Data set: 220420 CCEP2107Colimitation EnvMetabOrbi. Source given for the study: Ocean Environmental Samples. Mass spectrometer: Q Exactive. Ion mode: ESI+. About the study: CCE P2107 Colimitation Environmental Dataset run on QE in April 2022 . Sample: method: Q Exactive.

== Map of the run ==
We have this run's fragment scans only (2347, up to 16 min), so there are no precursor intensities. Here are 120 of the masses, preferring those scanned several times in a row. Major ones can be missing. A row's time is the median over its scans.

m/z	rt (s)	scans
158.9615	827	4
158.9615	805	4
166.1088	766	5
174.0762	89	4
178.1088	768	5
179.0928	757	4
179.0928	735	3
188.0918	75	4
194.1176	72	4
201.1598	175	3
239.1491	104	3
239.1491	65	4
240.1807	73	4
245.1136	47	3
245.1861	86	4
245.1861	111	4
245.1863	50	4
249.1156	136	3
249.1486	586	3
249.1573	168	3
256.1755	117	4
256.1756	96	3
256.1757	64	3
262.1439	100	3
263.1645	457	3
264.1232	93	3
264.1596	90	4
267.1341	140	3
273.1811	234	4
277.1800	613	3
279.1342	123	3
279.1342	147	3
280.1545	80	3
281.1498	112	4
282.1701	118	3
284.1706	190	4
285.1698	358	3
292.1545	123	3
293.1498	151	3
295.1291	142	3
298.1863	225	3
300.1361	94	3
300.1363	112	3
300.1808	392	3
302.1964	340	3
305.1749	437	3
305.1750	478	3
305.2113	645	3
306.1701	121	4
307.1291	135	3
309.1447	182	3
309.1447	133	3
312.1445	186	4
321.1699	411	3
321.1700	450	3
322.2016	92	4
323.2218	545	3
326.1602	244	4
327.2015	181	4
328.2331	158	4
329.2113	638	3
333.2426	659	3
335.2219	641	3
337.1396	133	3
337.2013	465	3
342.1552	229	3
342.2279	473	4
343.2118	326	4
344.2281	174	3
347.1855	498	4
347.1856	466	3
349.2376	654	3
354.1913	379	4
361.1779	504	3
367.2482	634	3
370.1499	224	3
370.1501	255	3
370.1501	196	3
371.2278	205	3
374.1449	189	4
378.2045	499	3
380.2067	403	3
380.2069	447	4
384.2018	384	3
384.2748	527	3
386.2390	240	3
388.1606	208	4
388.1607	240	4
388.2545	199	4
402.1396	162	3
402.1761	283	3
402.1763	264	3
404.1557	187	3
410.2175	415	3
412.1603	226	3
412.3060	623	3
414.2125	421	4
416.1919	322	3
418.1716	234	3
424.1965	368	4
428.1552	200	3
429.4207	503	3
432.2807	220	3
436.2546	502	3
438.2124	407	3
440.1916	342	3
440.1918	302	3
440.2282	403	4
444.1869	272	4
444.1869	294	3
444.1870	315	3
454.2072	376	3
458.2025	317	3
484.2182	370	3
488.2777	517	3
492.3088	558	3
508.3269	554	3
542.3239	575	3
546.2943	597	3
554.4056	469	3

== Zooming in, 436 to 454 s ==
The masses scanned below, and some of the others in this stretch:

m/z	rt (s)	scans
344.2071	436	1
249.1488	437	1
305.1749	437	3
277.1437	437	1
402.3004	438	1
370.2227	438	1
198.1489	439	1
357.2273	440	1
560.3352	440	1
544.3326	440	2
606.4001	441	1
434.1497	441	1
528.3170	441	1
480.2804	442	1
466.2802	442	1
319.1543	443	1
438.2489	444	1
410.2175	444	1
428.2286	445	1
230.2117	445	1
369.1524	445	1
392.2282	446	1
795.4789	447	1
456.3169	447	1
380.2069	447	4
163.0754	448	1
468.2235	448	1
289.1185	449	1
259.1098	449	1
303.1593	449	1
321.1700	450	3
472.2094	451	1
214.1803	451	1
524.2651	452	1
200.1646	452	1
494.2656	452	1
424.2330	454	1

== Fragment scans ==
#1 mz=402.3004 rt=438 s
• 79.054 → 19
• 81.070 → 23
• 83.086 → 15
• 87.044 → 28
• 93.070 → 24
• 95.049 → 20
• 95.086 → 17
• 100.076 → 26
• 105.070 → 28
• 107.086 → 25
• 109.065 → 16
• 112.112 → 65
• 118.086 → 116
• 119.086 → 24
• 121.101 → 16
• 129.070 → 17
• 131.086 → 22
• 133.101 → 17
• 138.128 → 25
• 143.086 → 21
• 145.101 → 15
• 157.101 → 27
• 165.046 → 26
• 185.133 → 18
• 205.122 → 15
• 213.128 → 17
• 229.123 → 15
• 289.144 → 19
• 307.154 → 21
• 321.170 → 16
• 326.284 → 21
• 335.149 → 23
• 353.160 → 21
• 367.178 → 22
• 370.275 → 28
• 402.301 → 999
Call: Composition C25H40NO3+; not identified further. Confidence 1.00.
Peaks:
- 402.301: C25H40NO3+ precursor
- 370.275: C24H36NO2+
- 326.284: C23H36N+
- 229.123: C15H17O2+
- 213.128: C15H17O+
- 205.122: C13H17O2+
- 185.133: C14H17+
- 157.101: C12H13+
- 145.101: C11H13+
- 143.086: C11H11+
- 138.128: C9H16N+
- 133.101: C10H13+
- 131.086: C10H11+
- 129.070: C10H9+
- 121.101: C9H13+
- 119.086: C9H11+
- 118.086: C5H12NO2+
- 112.112: C7H14N+
- 109.065: C7H9O+
- 107.086: C8H11+
- 105.070: C8H9+
- 100.076: C5H10NO+
- 95.086: C7H11+
- 95.049: C6H7O+
- 93.070: C7H9+
- 87.044: C4H7O2+
- 83.086: C6H11+
- 81.070: C6H9+
- 79.054: C6H7+

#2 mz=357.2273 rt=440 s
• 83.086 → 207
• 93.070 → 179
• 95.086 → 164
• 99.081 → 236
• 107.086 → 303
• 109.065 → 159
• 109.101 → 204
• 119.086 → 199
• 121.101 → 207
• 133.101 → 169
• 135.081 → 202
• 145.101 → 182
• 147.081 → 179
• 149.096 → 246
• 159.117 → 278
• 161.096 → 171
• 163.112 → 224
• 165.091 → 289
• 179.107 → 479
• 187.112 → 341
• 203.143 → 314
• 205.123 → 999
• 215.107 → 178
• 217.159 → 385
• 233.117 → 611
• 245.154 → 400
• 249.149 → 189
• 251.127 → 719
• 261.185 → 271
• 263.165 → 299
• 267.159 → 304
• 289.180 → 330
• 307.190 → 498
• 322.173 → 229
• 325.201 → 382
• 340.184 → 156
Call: Likely formula C19H32O6 ([M+H]+, ion C19H33O6+). Confidence 0.80.
Peaks:
- 325.201: C18H29O5+
- 307.190: C18H27O4+
- 289.180: C18H25O3+
- 267.159: C15H23O4+
- 263.165: C16H23O3+
- 261.185: C17H25O2+
- 245.154: C16H21O2+
- 187.112: C13H15O+
- 179.107: C11H15O2+
- 165.091: C10H13O2+
- 163.112: C11H15O+
- 161.096: C11H13O+
- 159.117: C12H15+
- 149.096: C10H13O+
- 147.081: C10H11O+
- 145.101: C11H13+
- 135.081: C9H11O+
- 133.101: C10H13+
- 121.101: C9H13+
- 119.086: C9H11+
- 109.101: C8H13+
- 109.065: C7H9O+
- 107.086: C8H11+
- 99.081: C6H11O+
- 95.086: C7H11+
- 93.070: C7H9+
- 83.086: C6H11+

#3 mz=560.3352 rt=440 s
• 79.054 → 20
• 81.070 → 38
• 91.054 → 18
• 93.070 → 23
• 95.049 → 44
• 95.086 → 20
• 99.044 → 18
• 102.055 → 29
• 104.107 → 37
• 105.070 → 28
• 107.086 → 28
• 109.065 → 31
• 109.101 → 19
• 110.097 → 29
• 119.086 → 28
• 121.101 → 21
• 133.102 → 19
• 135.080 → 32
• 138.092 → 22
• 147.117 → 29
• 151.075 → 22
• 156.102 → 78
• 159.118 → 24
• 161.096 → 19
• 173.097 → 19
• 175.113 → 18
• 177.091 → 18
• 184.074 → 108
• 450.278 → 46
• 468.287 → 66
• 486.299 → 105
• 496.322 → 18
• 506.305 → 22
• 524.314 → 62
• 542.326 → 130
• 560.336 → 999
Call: A weak lead: LPC 20:4;O, C28H50NO8P, [M+H]+. This spectrum alone may not be enough to confirm it. Confidence 0.50.
Peaks:
- 560.336: C28H51NO8P+ precursor
- 542.326: C28H49NO7P+
- 524.314: C28H47NO6P+
- 506.305: C28H45NO5P+
- 486.299: C25H45NO6P+
- 468.287: C25H43NO5P+
- 450.278: C25H41NO4P+
- 184.074: C5H15NO4P+
- 177.091: C11H13O2+
- 175.113: C12H15O+
- 173.097: C12H13O+
- 161.096: C11H13O+
- 159.118: C12H15+
- 156.102: C8H14NO2+
- 151.075: C9H11O2+
- 147.117: C11H15+
- 138.092: C8H12NO+
- 135.080: C9H11O+
- 133.102: C10H13+
- 121.101: C9H13+
- 119.086: C9H11+
- 110.097: C7H12N+
- 109.101: C8H13+
- 109.065: C7H9O+
- 107.086: C8H11+
- 105.070: C8H9+
- 104.107: C5H14NO+
- 102.055: C4H8NO2+
- 99.044: C5H7O2+
- 95.086: C7H11+
- 95.049: C6H7O+
- 93.070: C7H9+
- 91.054: C7H7+
- 81.070: C6H9+
- 79.054: C6H7+

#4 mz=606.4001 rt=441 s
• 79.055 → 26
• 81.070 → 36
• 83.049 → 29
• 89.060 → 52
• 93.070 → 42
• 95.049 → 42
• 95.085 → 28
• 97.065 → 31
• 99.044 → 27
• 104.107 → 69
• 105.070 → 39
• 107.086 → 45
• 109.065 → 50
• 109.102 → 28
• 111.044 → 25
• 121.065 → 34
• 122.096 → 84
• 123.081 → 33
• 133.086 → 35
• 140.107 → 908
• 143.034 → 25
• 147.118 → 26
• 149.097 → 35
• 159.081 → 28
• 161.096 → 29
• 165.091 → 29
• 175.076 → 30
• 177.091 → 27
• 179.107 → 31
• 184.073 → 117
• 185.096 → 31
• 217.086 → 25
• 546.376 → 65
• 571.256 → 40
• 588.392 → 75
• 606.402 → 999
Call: Composition C34H56NO8+; not identified further. Confidence 0.96.
Peaks:
- 606.402: C34H56NO8+ precursor
- 588.392: C34H54NO7+
- 140.107: C8H14NO+
- 122.096: C8H12N+
- 109.065: C7H9O+
- 107.086: C8H11+
- 105.070: C8H9+
- 104.107: C5H14NO+
- 95.049: C6H7O+
- 93.070: C7H9+

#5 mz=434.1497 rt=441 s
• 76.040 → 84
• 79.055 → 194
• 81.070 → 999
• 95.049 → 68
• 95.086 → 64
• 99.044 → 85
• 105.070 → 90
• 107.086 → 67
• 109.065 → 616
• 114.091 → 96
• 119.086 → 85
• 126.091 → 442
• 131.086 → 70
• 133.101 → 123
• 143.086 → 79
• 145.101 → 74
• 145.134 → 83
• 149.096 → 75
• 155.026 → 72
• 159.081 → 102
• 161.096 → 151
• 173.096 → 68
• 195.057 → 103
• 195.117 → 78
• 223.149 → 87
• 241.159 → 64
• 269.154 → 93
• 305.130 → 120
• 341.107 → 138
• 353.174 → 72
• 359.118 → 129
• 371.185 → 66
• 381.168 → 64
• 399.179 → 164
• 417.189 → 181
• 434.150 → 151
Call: Losses from the precursor: C2H5NO2 to 359.118. Fragments with one fitting formula: 149.096 C10H13O+, 145.134 C7H17N2O+, 145.101 C11H13+, 143.086 C11H11+, 133.101 C10H13+, 131.086 C10H11+, 126.091 C7H12NO+, 119.086 C9H11+, 114.091 C6H12NO+, 109.065 C7H9O+, 107.086 C8H11+, 105.070 C8H9+, 99.044 C5H7O2+, 95.086 C7H11+, 95.049 C6H7O+, 81.070 C6H9+, 79.055 C6H7+, 76.040 C2H6NO2+. Formula candidates: C19H24N5O5S+, score 0.34. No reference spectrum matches.

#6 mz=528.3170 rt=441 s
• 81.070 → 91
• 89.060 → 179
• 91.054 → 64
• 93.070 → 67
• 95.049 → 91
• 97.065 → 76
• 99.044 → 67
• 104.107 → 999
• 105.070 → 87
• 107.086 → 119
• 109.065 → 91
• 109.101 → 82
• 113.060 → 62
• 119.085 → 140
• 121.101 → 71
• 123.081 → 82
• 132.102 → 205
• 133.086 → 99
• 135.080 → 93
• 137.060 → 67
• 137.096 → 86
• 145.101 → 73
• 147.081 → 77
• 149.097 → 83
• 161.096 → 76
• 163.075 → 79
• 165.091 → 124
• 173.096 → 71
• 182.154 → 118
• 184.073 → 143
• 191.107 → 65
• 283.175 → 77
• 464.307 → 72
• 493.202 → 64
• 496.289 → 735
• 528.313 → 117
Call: Composition C27H46NO9+; not identified further. Confidence 0.95.
Peaks:
- 528.313: C27H46NO9+ precursor
- 283.175: C12H27O7+
- 191.107: C12H15O2+
- 182.154: C11H20NO+
- 173.096: C12H13O+
- 165.091: C10H13O2+
- 163.075: C10H11O2+
- 161.096: C11H13O+
- 149.097: C10H13O+
- 147.081: C10H11O+
- 145.101: C11H13+
- 137.096: C9H13O+
- 137.060: C8H9O2+
- 135.080: C9H11O+
- 133.086: C6H13O3+
- 132.102: C6H14NO2+
- 123.081: C8H11O+
- 121.101: C9H13+
- 119.085: C9H11+
- 113.060: C6H9O2+
- 109.101: C8H13+
- 109.065: C7H9O+
- 107.086: C8H11+
- 105.070: C8H9+
- 104.107: C5H14NO+
- 99.044: C5H7O2+
- 97.065: C6H9O+
- 95.049: C6H7O+
- 93.070: C7H9+
- 91.054: C7H7+
- 89.060: C4H9O2+
- 81.070: C6H9+

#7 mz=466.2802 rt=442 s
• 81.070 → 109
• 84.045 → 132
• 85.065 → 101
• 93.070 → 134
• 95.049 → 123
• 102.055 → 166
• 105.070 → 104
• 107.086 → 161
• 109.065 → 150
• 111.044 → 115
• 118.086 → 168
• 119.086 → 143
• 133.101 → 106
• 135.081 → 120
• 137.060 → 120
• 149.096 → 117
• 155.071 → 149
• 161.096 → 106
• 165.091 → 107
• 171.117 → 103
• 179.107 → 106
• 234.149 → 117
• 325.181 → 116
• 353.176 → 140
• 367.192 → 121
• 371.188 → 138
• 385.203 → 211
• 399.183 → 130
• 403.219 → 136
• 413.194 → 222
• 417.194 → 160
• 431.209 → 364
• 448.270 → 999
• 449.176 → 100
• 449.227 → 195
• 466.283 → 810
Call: Ion formula probably C25H40NO7+. Confidence 0.88.
Peaks:
- 466.283: C25H40NO7+ precursor
- 448.270: C25H38NO6+
- 234.149: C14H20NO2+
- 179.107: C11H15O2+
- 171.117: C13H15+
- 165.091: C10H13O2+
- 161.096: C11H13O+
- 155.071: C8H11O3+
- 149.096: C10H13O+
- 137.060: C8H9O2+
- 135.081: C9H11O+
- 133.101: C10H13+
- 119.086: C9H11+
- 118.086: C5H12NO2+
- 111.044: C6H7O2+
- 109.065: C7H9O+
- 107.086: C8H11+
- 105.070: C8H9+
- 102.055: C4H8NO2+
- 95.049: C6H7O+
- 93.070: C7H9+
- 85.065: C5H9O+
- 84.045: C4H6NO+
- 81.070: C6H9+

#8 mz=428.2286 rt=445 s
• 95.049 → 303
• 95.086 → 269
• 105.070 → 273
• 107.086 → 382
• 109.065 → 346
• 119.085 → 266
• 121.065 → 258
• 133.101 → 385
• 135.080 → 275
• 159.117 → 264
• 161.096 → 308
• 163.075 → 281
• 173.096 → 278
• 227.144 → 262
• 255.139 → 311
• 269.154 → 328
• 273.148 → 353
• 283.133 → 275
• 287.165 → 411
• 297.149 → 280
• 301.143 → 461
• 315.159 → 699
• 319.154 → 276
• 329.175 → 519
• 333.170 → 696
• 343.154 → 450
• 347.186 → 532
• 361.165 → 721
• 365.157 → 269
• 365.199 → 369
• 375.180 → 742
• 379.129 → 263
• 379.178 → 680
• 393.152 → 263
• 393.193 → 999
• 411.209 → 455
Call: Likely formula C21H30O8 ([M+NH4]+, ion C21H34NO8+). Confidence 0.98.
Peaks:
- 375.180: C21H27O6+
- 361.165: C20H25O6+
- 347.186: C20H27O5+
- 343.154: C20H23O5+
- 333.170: C19H25O5+
- 329.175: C20H25O4+
- 319.154: C18H23O5+
- 315.159: C19H23O4+
- 301.143: C18H21O4+
- 297.149: C19H21O3+
- 287.165: C18H23O3+
- 283.133: C18H19O3+
- 269.154: C18H21O2+
- 227.144: C16H19O+
- 173.096: C12H13O+
- 163.075: C10H11O2+
- 161.096: C11H13O+
- 159.117: C12H15+
- 135.080: C9H11O+
- 133.101: C10H13+
- 121.065: C8H9O+
- 119.085: C9H11+
- 109.065: C7H9O+
- 107.086: C8H11+
- 105.070: C8H9+
- 95.086: C7H11+
- 95.049: C6H7O+

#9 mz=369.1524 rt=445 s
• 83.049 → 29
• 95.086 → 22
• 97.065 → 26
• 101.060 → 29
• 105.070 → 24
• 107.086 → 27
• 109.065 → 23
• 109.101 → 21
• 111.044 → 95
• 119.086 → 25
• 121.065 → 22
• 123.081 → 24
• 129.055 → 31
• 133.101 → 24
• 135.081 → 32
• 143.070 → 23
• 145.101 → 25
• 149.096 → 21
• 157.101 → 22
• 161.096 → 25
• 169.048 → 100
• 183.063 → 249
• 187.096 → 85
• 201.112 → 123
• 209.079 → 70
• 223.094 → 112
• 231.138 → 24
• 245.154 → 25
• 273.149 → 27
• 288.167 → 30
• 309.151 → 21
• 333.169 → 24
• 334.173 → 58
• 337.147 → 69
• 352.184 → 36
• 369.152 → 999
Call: Likely formula C16H26O8 ([M+Na]+, ion C16H26NaO8+). Confidence 0.95. Class: Carboxylic acids and derivatives.
Peaks:
- 369.152: C16H26NaO8+ precursor
- 231.138: C15H19O2+
- 223.094: C10H16NaO4+
- 209.079: C9H14NaO4+
- 201.112: C10H17O4+
- 187.096: C9H15O4+
- 183.063: C7H12NaO4+
- 169.048: C6H10NaO4+
- 161.096: C11H13O+
- 157.101: C12H13+
- 149.096: C10H13O+
- 145.101: C11H13+
- 143.070: C7H11O3+
- 135.081: C9H11O+
- 133.101: C10H13+
- 129.055: C6H9O3+
- 123.081: C8H11O+
- 121.065: C8H9O+
- 119.086: C9H11+
- 111.044: C6H7O2+
- 109.101: C8H13+
- 109.065: C7H9O+
- 107.086: C8H11+
- 105.070: C8H9+
- 101.060: C5H9O2+
- 97.065: C6H9O+
- 95.086: C7H11+
- 83.049: C5H7O+

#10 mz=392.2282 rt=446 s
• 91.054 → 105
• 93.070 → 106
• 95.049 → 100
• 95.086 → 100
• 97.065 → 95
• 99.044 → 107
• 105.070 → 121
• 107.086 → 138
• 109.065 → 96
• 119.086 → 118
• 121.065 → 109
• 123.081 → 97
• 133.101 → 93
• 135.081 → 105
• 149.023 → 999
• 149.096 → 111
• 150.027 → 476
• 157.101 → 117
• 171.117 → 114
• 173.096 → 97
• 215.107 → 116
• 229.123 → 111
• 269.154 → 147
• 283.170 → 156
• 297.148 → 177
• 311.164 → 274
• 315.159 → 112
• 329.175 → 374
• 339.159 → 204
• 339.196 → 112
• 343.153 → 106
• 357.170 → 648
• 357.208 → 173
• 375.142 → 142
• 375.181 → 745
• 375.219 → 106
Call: Fragments with one fitting formula: 171.117 C13H15+, 157.101 C12H13+, 149.096 C10H13O+, 135.081 C9H11O+, 133.101 C10H13+, 123.081 C8H11O+, 121.065 C8H9O+, 119.086 C9H11+, 109.065 C7H9O+, 107.086 C8H11+, 105.070 C8H9+, 99.044 C5H7O2+, 97.065 C6H9O+, 95.086 C7H11+, 95.049 C6H7O+, 93.070 C7H9+, 91.054 C7H7+. Formula: undetermined. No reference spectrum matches.

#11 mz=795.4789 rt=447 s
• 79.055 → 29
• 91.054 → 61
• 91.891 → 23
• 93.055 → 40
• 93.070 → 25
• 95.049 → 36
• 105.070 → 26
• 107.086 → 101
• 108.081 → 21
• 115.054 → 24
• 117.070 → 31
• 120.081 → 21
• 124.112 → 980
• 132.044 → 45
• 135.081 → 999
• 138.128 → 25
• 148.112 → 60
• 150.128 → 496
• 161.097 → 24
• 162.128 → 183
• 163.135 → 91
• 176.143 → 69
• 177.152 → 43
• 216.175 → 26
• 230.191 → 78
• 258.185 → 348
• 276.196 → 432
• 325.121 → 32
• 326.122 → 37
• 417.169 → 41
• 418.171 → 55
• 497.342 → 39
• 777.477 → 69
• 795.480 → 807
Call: Fragments with one fitting formula: 162.128 C11H16N+, 150.128 C10H16N+, 135.081 C9H11O+, 124.112 C8H14N+, 107.086 C8H11+, 91.054 C7H7+. Formula: undetermined. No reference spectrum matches.

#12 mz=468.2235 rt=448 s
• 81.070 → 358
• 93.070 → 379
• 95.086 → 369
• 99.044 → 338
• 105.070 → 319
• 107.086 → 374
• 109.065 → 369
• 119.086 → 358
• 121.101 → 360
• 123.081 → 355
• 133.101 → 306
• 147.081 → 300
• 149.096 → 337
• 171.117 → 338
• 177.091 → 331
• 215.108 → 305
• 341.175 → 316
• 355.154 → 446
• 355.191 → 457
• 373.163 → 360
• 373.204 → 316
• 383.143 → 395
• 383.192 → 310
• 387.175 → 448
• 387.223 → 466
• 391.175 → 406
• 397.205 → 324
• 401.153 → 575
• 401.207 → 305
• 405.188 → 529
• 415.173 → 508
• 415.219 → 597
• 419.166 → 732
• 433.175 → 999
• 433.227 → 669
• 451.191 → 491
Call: Composition C23H34NO9+; not identified further. This scan alone may not settle the call. Confidence 0.98.
Peaks:
- 415.219: C20H33NO8+•
- 391.175: C21H27O7+
- 355.191: C22H27O4+
- 355.154: C21H23O5+
- 341.175: C21H25O4+
- 215.108: C14H15O2+
- 177.091: C11H13O2+
- 171.117: C13H15+
- 149.096: C10H13O+
- 147.081: C10H11O+
- 133.101: C10H13+
- 123.081: C8H11O+
- 121.101: C9H13+
- 119.086: C9H11+
- 109.065: C7H9O+
- 107.086: C8H11+
- 105.070: C8H9+
- 99.044: C5H7O2+
- 95.086: C7H11+
- 93.070: C7H9+
- 81.070: C6H9+

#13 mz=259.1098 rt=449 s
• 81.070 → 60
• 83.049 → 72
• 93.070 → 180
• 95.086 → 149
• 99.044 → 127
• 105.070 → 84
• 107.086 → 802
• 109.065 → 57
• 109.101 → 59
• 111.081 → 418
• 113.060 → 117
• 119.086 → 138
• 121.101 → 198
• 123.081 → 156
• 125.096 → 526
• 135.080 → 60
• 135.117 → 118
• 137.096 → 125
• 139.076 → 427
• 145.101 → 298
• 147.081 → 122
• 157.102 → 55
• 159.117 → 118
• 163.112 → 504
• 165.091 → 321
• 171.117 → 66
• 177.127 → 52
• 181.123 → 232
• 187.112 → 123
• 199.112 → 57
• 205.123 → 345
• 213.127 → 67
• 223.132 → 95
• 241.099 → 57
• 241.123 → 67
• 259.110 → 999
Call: Formula candidates: C12H20O4P+, score 0.74; C13H20ClO3+, score 0.19. If right, neutral C12H19O4P, [M+H]+. If C12H20O4P+: fragments: 241.099 C12H18O3P+, 177.127 C12H17O+, 163.112 C11H15O+, 159.117 C12H15+, 157.102 C12H13+, 147.081 C10H11O+, 145.101 C11H13+, 137.096 C9H13O+, 135.117 C10H15+, 135.080 C9H11O+, 125.096 C8H13O+, 123.081 C8H11O+, 121.101 C9H13+, 119.086 C9H11+, 111.081 C7H11O+, 109.101 C8H13+, 109.065 C7H9O+, 107.086 C8H11+, 105.070 C8H9+, 95.086 C7H11+, 93.070 C7H9+, 83.049 C5H7O+, 81.070 C6H9+. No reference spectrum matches.

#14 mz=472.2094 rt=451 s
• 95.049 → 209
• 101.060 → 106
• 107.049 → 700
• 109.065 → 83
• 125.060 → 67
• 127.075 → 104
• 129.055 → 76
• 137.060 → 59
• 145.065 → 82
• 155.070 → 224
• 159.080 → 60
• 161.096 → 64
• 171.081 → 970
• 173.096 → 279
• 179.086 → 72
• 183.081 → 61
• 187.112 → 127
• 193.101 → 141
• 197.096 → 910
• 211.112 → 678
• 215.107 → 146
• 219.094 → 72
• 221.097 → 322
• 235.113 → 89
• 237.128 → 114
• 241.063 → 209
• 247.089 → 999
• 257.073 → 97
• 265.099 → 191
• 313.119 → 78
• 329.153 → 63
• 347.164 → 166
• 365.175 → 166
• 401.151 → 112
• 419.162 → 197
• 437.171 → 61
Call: Ion formula probably C23H35ClNO7+. Confidence 0.65.
Peaks:
- 419.162: C23H28ClO5+
- 401.151: C23H26ClO4+
- 365.175: C20H28ClNO3+•
- 347.164: C20H26ClNO2+•
- 329.153: C17H26ClO4+
- 265.099: C15H18ClO2+
- 257.073: C16H14ClO+
- 247.089: C15H16ClO+
- 241.063: C12H14ClO3+
- 237.128: C17H17O+
- 221.097: C16H13O+
- 219.094: C14H16Cl+
- 215.107: C14H15O2+
- 211.112: C15H15O+
- 197.096: C14H13O+
- 193.101: C15H13+
- 187.112: C13H15O+
- 183.081: C13H11O+
- 179.086: C14H11+
- 173.096: C12H13O+
- 171.081: C12H11O+
- 161.096: C11H13O+
- 159.080: C11H11O+
- 155.070: C8H11O3+
- 145.065: C10H9O+
- 137.060: C8H9O2+
- 129.055: C6H9O3+
- 127.075: C7H11O2+
- 125.060: C7H9O2+
- 109.065: C7H9O+
- 107.049: C7H7O+
- 101.060: C5H9O2+
- 95.049: C6H7O+

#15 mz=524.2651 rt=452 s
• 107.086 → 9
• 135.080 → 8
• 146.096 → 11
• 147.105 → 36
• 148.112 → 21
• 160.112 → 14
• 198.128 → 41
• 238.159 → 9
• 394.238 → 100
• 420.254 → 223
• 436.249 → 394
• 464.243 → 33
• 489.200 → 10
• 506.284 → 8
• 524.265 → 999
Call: Ion formula probably C30H38NO7+. Confidence 0.69.
Peaks:
- 524.265: C30H38NO7+ precursor
- 464.243: C28H34NO5+
- 436.249: C27H34NO4+
- 420.254: C27H34NO3+
- 394.238: C25H32NO3+
- 198.128: C14H16N+
- 148.112: C10H14N+

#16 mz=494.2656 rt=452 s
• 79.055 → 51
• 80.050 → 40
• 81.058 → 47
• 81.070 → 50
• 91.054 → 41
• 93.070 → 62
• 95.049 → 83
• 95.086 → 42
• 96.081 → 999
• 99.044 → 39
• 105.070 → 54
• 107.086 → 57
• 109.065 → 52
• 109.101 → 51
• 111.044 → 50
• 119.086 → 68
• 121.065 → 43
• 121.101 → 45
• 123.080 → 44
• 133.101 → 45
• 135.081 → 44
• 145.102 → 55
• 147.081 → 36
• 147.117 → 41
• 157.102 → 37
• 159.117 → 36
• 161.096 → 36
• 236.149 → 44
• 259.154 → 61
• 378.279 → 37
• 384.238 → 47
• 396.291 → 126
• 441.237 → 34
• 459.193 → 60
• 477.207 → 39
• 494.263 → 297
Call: Fragments with one fitting formula: 145.102 C11H13+, 119.086 C9H11+, 109.101 C8H13+, 109.065 C7H9O+, 107.086 C8H11+, 105.070 C8H9+, 96.081 C6H10N+, 95.049 C6H7O+, 93.070 C7H9+, 81.070 C6H9+, 79.055 C6H7+. Formula candidates: C28H36N3O5+, score 0.14. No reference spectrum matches.

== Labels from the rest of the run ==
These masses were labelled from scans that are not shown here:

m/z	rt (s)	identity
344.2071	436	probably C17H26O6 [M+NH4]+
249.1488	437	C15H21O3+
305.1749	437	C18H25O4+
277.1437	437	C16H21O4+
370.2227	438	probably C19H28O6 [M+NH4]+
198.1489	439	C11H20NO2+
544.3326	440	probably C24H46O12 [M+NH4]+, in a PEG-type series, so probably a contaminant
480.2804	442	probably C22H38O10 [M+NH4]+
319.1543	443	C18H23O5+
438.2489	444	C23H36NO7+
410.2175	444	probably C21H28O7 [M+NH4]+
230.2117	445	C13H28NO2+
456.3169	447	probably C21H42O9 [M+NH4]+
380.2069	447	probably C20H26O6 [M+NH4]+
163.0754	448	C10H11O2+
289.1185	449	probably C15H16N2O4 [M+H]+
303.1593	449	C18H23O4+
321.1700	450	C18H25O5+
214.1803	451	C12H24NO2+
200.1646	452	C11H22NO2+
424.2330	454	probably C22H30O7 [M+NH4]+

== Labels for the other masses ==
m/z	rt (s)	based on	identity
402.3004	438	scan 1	C25H40NO3+
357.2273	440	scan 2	probably C19H32O6 [M+H]+
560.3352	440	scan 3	tentatively LPC 20:4;O, C28H50NO8P [M+H]+
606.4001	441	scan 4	C34H56NO8+
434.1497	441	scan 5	unknown
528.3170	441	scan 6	C27H46NO9+
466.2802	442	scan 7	tentatively C25H40NO7+
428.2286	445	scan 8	probably C21H30O8 [M+NH4]+
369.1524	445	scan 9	probably C16H26O8 [M+Na]+
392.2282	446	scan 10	unknown
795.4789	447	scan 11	unknown
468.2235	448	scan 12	probably C23H34NO9+
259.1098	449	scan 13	unknown
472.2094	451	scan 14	tentatively C23H35ClNO7+
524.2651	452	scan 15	tentatively C30H38NO7+
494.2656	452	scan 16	unknown